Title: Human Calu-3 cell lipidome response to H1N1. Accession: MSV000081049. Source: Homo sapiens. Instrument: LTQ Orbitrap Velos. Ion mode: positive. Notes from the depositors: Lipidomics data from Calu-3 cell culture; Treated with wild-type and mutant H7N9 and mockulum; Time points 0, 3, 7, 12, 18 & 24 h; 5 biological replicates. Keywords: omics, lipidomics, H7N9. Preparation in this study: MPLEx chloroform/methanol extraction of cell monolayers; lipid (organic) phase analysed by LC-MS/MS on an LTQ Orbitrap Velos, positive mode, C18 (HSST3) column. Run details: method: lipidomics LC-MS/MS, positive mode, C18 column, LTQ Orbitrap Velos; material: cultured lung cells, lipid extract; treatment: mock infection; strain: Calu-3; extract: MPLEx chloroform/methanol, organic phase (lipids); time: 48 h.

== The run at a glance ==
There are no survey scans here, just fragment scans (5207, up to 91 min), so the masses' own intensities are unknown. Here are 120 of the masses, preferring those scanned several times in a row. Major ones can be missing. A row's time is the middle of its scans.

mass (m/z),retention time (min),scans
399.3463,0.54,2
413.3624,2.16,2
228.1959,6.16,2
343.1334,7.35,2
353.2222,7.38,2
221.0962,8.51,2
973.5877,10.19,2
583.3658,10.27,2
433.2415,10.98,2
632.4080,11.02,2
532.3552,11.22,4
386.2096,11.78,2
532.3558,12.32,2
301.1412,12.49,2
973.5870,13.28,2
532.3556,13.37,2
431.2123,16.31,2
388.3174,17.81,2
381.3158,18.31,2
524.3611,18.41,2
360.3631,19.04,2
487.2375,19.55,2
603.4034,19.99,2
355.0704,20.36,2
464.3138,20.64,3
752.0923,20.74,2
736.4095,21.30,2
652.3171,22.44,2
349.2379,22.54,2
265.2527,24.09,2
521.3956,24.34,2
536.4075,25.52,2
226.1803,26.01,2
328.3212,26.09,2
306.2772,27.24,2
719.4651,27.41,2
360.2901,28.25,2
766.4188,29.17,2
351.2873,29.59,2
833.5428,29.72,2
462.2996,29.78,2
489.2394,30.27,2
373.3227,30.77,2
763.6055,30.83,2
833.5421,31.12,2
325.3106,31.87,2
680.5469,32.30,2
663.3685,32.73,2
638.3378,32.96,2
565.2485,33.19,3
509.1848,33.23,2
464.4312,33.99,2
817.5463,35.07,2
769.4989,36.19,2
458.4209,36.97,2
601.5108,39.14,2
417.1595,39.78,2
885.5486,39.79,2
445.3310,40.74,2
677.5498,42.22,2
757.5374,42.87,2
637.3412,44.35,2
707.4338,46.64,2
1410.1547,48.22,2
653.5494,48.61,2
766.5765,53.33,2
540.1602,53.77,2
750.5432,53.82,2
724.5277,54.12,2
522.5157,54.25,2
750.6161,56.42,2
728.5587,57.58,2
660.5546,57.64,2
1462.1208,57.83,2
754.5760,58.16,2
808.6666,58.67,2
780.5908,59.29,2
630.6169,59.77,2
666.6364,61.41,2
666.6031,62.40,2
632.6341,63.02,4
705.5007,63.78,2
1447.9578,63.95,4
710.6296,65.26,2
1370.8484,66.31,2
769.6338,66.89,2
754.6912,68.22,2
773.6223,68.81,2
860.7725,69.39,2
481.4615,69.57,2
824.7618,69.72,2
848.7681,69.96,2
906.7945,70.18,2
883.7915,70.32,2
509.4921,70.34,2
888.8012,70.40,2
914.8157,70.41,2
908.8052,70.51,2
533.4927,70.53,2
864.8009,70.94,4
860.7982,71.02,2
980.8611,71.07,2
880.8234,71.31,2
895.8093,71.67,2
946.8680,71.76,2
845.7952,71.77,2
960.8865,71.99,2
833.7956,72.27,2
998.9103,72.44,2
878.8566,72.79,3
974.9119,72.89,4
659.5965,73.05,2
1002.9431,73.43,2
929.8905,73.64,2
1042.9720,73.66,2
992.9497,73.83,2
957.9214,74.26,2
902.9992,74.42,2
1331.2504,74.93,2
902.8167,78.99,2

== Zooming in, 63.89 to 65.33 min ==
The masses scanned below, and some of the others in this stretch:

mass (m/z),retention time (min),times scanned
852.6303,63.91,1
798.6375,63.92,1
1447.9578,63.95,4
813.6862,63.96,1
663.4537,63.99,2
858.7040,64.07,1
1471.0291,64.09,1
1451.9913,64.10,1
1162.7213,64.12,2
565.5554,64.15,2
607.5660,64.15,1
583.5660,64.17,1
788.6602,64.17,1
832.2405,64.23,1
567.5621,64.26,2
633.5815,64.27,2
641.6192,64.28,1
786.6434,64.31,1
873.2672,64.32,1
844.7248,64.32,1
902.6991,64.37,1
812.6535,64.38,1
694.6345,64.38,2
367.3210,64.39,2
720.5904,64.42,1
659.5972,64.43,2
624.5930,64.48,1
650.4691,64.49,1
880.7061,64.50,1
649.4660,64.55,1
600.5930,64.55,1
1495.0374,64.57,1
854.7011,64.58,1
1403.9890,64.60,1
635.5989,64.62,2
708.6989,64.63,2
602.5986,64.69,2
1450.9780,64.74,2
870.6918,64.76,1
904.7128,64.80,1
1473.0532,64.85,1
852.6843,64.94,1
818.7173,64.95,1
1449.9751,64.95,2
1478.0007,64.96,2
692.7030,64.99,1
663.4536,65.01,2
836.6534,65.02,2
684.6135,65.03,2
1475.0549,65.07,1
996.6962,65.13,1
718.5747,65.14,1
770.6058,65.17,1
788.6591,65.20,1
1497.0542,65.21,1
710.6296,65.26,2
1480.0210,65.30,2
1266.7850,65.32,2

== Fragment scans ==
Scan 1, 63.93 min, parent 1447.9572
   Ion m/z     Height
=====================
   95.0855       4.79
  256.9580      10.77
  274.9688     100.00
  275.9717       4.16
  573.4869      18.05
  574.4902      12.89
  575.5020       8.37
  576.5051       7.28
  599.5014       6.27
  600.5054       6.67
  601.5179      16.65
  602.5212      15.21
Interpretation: Tentative composition C79H142NaO17P2+.
Peak formulas, by exact mass: 95.0855 C7H11+ | 256.9580 C3H8NaO8P2+ | 274.9688 C3H10NaO9P2+

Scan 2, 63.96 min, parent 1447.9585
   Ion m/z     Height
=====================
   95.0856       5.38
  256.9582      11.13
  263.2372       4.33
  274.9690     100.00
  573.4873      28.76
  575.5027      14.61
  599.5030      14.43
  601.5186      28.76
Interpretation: Tentative composition C79H142NaO17P2+.
Peak formulas, by exact mass: 95.0856 C7H11+ | 256.9582 C3H8NaO8P2+ | 263.2372 C18H31O+ | 274.9690 C3H10NaO9P2+

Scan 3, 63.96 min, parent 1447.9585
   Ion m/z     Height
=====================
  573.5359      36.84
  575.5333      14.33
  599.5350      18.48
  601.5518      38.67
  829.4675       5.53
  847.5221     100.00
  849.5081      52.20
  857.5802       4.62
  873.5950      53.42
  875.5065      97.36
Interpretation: Tentative composition C79H142NaO17P2+. This ion alone may not settle the call. Some main peaks are unassigned, so the spectrum may be mixed.

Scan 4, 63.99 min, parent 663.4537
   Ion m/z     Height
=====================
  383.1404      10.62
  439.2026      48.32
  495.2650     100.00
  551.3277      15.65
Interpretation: [M+H]+ of C42H63O4P; probably Tris(2,4-di-tert-butylphenyl)phosphate, CC(C)(C)c1ccc(OP(=O)(Oc2ccc(C(C)(C)C)cc2C(C)(C)C)Oc2ccc(C(C)(C)C)cc2C(C)(C)C)c(C(C)(C)C)c1 or a near isomer. Class: Organic phosphoric acids and derivatives.
Peak formulas, by exact mass: 383.1404 C22H24O4P+ | 439.2026 C26H32O4P+ | 495.2650 C30H40O4P+ loss of C12H24 | 551.3277 C34H48O4P+ loss of C8H16
Ranked candidates for C42H63O4P [M+H]+: Tris(2,4-di-tert-butylphenyl)phosphate, CC(C)(C)c1ccc(OP(=O)(Oc2ccc(C(C)(C)C)cc2C(C)(C)C)Oc2ccc(C(C)(C)C)cc2C(C)(C)C)c(C(C)(C)C)c1 43% | tris(3,5-ditert-butylphenyl) phosphate, CC(C)(C)c1cc(OP(=O)(Oc2cc(C(C)(C)C)cc(C(C)(C)C)c2)Oc2cc(C(C)(C)C)cc(C(C)(C)C)c2)cc(C(C)(C)C)c1 3% | not listed 54%

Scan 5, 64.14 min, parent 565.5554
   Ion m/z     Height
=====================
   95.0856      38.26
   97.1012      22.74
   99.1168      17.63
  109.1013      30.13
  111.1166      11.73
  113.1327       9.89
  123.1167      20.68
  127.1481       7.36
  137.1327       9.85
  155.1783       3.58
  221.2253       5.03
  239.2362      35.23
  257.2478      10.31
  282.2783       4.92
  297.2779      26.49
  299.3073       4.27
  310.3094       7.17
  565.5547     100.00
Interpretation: Tentative formulas, best first: C37H73O3+ 0.82. The first would be C37H72O3 as [M+H]+. If C37H73O3+: fragments: 297.2779 C19H37O2+, 257.2478 C16H33O2+, 239.2362 C16H31O+, 221.2253 C16H29+, 137.1327 C10H17+, 127.1481 C9H19+, 123.1167 C9H15+, 113.1327 C8H17+, 111.1166 C8H15+, 109.1013 C8H13+, 99.1168 C7H15+, 97.1012 C7H13+, 95.0856 C7H11+. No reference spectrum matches.

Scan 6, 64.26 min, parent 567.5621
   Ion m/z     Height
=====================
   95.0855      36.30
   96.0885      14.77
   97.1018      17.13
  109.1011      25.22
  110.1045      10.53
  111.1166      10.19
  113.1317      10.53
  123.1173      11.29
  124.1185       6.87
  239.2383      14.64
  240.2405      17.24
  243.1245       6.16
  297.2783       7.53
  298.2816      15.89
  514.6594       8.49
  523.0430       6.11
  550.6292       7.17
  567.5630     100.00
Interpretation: Low-mass fragments fit 123.1173 C9H15+, 113.1317 C8H17+, 111.1166 C8H15+, 109.1011 C8H13+, 97.1018 C7H13+, 95.0855 C7H11+. No formula scored well. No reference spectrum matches.

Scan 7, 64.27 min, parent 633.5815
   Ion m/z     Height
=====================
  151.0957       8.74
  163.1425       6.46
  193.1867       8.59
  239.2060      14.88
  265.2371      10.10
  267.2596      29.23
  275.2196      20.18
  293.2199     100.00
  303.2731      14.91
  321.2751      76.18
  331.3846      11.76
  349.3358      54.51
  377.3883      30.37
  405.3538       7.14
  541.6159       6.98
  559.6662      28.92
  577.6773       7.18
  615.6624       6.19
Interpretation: Tentative composition C41H77O4+. This scan alone may not settle the call.

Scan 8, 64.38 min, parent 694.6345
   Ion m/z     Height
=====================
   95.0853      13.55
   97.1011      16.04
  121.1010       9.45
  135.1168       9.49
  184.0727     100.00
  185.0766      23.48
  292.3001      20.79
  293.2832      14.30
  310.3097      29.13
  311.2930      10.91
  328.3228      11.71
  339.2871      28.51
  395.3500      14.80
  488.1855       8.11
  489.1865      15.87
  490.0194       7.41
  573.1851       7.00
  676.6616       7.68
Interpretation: Low-mass fragments fit 135.1168 C10H15+, 121.1010 C9H13+, 97.1011 C7H13+, 95.0853 C7H11+. No formula scored well. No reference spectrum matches.

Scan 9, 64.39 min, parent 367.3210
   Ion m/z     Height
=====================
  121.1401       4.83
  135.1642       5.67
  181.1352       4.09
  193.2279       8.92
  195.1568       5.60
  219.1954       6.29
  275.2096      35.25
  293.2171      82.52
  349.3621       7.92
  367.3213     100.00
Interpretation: The ion is C23H43O3+. This scan alone may not settle the call. Some main peaks are unassigned, so the spectrum may be mixed.

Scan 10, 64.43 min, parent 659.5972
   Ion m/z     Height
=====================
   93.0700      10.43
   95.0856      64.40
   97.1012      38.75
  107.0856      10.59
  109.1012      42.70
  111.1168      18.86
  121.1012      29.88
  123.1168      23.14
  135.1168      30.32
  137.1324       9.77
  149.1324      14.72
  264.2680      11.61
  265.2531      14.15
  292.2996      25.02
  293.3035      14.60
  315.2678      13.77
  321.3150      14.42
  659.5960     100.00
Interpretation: Tentative composition C43H79O4+.
Peak formulas, by exact mass: 93.0700 C7H9+ | 95.0856 C7H11+ | 97.1012 C7H13+ | 107.0856 C8H11+ | 109.1012 C8H13+ | 111.1168 C8H15+ | 121.1012 C9H13+ | 123.1168 C9H15+ | 135.1168 C10H15+ | 137.1324 C10H17+ | 149.1324 C11H17+ | 265.2531 C18H33O+ | 315.2678 C22H35O+ | 321.3150 C22H41O+ | 659.5960 precursor

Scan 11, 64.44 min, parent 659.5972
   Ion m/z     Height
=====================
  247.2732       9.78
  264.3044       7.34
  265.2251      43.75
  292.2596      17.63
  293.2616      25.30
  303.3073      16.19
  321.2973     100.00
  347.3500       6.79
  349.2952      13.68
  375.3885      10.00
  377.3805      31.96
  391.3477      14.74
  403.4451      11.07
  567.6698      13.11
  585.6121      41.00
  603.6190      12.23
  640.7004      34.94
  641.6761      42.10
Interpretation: The ion is C43H79O4+. This scan alone may not settle the call.

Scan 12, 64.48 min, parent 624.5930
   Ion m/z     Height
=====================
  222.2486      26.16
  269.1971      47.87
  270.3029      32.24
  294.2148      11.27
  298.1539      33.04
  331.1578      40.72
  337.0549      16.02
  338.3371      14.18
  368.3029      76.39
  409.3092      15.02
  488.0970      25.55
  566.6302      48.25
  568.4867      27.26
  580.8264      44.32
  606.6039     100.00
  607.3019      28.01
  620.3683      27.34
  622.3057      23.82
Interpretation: Tentative composition C39H78NO4+.

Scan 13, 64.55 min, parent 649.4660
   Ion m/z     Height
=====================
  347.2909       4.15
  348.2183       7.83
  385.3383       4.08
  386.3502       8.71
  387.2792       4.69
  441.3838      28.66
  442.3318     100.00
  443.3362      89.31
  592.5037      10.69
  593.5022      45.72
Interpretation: Tentative composition C42H64O3P+. The selected precursor is its M+2 isotope peak.

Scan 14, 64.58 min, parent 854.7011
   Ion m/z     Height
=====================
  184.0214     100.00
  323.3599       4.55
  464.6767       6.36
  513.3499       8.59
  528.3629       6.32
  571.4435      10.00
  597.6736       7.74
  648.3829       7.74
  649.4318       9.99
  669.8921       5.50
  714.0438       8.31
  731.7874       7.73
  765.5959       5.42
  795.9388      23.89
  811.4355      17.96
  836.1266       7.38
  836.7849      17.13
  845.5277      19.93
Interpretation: Tentative composition C50H97NO7P+. This scan alone may not settle the call.

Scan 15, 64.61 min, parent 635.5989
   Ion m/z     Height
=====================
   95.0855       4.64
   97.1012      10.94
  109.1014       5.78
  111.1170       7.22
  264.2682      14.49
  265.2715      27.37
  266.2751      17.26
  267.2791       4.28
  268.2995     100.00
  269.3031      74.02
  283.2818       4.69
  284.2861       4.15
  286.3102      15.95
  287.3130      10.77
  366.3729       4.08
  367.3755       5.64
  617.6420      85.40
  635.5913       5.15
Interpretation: Low-mass fragments fit 111.1170 C8H15+, 109.1014 C8H13+, 97.1012 C7H13+. No formula scored well. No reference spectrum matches.

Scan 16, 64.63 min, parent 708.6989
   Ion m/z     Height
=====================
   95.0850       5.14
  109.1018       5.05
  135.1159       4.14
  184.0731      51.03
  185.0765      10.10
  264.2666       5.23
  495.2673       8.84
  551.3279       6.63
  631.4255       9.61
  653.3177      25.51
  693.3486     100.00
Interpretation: Low-mass fragments fit 109.1018 C8H13+, 95.0850 C7H11+. No formula scored well. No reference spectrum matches.

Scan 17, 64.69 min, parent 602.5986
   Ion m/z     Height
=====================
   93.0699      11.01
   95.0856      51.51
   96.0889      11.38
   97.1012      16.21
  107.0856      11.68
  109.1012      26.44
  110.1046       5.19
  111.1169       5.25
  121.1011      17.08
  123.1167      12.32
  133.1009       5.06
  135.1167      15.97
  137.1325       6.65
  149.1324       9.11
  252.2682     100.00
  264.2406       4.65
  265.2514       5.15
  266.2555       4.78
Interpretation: Low-mass fragments fit 149.1324 C11H17+, 137.1325 C10H17+, 135.1167 C10H15+, 133.1009 C10H13+, 123.1167 C9H15+, 121.1011 C9H13+, 111.1169 C8H15+, 109.1012 C8H13+, 107.0856 C8H11+, 97.1012 C7H13+, 95.0856 C7H11+, 93.0699 C7H9+. No formula scored well. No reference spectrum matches.

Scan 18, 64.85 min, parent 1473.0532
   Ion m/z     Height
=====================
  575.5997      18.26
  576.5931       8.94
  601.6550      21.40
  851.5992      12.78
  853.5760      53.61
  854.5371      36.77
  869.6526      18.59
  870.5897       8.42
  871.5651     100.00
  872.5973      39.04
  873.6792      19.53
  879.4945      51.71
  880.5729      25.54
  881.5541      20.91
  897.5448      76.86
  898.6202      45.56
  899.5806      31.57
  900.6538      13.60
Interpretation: Tentative composition C81H152NO17P2+. This ion alone may not settle the call. Some main peaks are unassigned, so the spectrum may be mixed.

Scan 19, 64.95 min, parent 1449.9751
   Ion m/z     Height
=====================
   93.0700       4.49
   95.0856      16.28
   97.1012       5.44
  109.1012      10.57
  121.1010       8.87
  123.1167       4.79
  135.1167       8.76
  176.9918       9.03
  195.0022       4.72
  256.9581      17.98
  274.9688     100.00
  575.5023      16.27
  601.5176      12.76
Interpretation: Tentative composition C79H144NaO17P2+.
Peak formulas, by exact mass: 93.0700 C7H9+ | 95.0856 C7H11+ | 97.1012 C7H13+ | 109.1012 C8H13+ | 121.1010 C9H13+ | 123.1167 C9H15+ | 135.1167 C10H15+ | 176.9918 C3H7NaO5P+ | 195.0022 C3H9NaO6P+ | 256.9581 C3H8NaO8P2+ | 274.9688 C3H10NaO9P2+

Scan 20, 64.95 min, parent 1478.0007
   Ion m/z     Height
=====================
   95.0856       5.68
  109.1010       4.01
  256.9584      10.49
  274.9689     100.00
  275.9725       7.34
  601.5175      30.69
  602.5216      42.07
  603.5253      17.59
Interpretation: Tentatively the lipid CL 72:5 (C81H148O17P2, [M+Na]+).
Peak formulas, by exact mass: 95.0856 C7H11+ | 109.1010 C8H13+ | 256.9584 C3H8NaO8P2+ | 274.9689 C3H10NaO9P2+

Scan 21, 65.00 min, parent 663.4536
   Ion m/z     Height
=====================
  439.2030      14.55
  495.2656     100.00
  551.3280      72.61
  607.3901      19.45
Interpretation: [M+H]+ of C42H63O4P, probably Tris(2,4-di-tert-butylphenyl)phosphate, CC(C)(C)c1ccc(OP(=O)(Oc2ccc(C(C)(C)C)cc2C(C)(C)C)Oc2ccc(C(C)(C)C)cc2C(C)(C)C)c(C(C)(C)C)c1. Class: Organic phosphoric acids and derivatives.
Peak formulas, by exact mass: 439.2030 C26H32O4P+ | 495.2656 C30H40O4P+ loss of C12H24 | 551.3280 C34H48O4P+ loss of C8H16 | 607.3901 C38H56O4P+ loss of C4H8
Ranked candidates for C42H63O4P [M+H]+: Tris(2,4-di-tert-butylphenyl)phosphate, CC(C)(C)c1ccc(OP(=O)(Oc2ccc(C(C)(C)C)cc2C(C)(C)C)Oc2ccc(C(C)(C)C)cc2C(C)(C)C)c(C(C)(C)C)c1 80% | tris(3,5-ditert-butylphenyl) phosphate, CC(C)(C)c1cc(OP(=O)(Oc2cc(C(C)(C)C)cc(C(C)(C)C)c2)Oc2cc(C(C)(C)C)cc(C(C)(C)C)c2)cc(C(C)(C)C)c1 4% | not listed 16%

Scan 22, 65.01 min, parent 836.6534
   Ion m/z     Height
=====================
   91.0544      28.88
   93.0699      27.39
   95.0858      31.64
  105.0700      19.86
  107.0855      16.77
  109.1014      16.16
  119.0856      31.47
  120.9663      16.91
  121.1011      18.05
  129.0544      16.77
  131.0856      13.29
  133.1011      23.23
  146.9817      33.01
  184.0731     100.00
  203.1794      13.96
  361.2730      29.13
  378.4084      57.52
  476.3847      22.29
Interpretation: The ion is C49H91NO7P+. Class: Glycerophospholipids.
Peak formulas, by exact mass: 91.0544 C7H7+ | 93.0699 C7H9+ | 95.0858 C7H11+ | 105.0700 C8H9+ | 107.0855 C8H11+ | 109.1014 C8H13+ | 119.0856 C9H11+ | 121.1011 C9H13+ | 129.0544 C6H9O3+ | 131.0856 C10H11+ | 133.1011 C10H13+ | 184.0731 C5H15NO4P+ | 203.1794 C15H23+ | 361.2730 C23H37O3+ | 378.4084 C26H52N+ | 476.3847 C26H55NO4P+

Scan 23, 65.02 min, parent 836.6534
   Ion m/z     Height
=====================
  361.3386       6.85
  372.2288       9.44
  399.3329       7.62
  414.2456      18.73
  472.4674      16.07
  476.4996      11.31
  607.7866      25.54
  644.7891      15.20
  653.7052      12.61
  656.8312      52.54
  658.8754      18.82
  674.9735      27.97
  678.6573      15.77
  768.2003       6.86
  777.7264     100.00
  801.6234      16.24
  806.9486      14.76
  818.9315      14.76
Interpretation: The ion is C49H91NO7P+. This scan alone may not settle the call.

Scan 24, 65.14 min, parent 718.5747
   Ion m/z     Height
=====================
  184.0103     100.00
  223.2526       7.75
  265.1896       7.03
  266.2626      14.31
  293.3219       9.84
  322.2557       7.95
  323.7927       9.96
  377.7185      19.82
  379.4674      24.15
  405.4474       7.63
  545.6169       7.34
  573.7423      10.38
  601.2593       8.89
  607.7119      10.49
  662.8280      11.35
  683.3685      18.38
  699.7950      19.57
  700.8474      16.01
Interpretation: Tentative composition C40H81NO7P+. This scan alone may not settle the call.

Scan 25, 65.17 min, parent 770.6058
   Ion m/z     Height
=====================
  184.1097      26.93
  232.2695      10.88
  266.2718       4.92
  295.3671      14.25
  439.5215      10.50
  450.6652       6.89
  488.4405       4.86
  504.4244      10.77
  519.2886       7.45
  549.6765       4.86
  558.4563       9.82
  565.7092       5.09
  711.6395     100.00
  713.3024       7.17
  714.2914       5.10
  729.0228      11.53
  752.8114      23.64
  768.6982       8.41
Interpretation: Tentative composition C44H85NO7P+.

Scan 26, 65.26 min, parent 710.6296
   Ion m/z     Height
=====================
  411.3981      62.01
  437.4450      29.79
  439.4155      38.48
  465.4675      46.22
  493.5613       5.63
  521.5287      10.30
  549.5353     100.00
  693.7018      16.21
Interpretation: Tentative composition C43H84NO6+. This scan alone may not settle the call.

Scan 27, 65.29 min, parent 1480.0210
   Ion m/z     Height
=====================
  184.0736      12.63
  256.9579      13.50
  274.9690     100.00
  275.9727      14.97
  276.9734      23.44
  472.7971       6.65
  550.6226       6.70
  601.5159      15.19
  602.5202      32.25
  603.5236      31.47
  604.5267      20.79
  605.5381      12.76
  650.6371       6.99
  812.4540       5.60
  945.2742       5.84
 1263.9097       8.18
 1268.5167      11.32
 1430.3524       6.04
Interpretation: Tentative composition C81H148NaO17P2+. The selected precursor is its M+2 isotope peak.

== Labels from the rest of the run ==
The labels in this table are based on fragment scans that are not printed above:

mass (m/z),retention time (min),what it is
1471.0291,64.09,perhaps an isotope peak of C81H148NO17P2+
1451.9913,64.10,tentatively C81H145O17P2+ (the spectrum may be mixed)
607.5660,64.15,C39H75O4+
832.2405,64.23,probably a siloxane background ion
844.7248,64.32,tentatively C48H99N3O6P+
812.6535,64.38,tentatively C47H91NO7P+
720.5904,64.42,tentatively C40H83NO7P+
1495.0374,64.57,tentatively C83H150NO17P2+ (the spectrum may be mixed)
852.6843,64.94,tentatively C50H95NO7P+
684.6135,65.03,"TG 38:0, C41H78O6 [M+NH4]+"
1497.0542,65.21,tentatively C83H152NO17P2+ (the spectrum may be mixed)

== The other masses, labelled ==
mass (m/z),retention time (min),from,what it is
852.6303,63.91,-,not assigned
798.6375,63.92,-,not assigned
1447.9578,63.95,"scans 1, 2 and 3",tentatively C79H142NaO17P2+
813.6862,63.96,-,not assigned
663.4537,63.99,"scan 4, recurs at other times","likely Tris(2,4-di-tert-butylphenyl)phosphate or an isomer, C42H63O4P [M+H]+, usually a lab contaminant (perhaps background, or a peak's tail)"
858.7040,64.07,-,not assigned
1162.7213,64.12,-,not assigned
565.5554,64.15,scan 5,not assigned
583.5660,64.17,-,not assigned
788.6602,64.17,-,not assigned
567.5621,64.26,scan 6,not assigned
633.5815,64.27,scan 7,tentatively C41H77O4+
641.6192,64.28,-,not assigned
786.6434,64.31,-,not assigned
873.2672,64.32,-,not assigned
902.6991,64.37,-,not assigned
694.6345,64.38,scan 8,not assigned
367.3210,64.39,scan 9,probably C23H43O3+ (the spectrum may be mixed)
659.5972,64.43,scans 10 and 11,tentatively C43H79O4+
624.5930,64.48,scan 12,tentatively C39H78NO4+
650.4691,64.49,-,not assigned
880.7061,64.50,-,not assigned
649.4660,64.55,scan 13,perhaps an isotope peak of C42H64O3P+
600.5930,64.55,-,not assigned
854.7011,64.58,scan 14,tentatively C50H97NO7P+
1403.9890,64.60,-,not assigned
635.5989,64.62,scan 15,not assigned
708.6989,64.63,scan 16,not assigned
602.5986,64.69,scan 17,not assigned
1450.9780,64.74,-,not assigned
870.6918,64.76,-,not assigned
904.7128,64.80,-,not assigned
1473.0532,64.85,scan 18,tentatively C81H152NO17P2+ (the spectrum may be mixed)
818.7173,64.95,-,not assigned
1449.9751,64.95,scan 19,tentatively C79H144NaO17P2+
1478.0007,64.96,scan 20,"tentatively CL 72:5, C81H148O17P2 [M+Na]+"
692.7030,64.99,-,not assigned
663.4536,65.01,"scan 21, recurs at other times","likely Tris(2,4-di-tert-butylphenyl)phosphate, C42H63O4P [M+H]+, usually a lab contaminant (perhaps background, or a peak's tail)"
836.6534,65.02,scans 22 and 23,C49H91NO7P+
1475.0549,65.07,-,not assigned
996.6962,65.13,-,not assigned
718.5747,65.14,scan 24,tentatively C40H81NO7P+
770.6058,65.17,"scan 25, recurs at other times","tentatively C44H85NO7P+ (perhaps background, or a peak's tail)"
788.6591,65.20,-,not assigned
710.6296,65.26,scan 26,tentatively C43H84NO6+
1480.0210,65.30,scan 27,perhaps an isotope peak of C81H148NaO17P2+
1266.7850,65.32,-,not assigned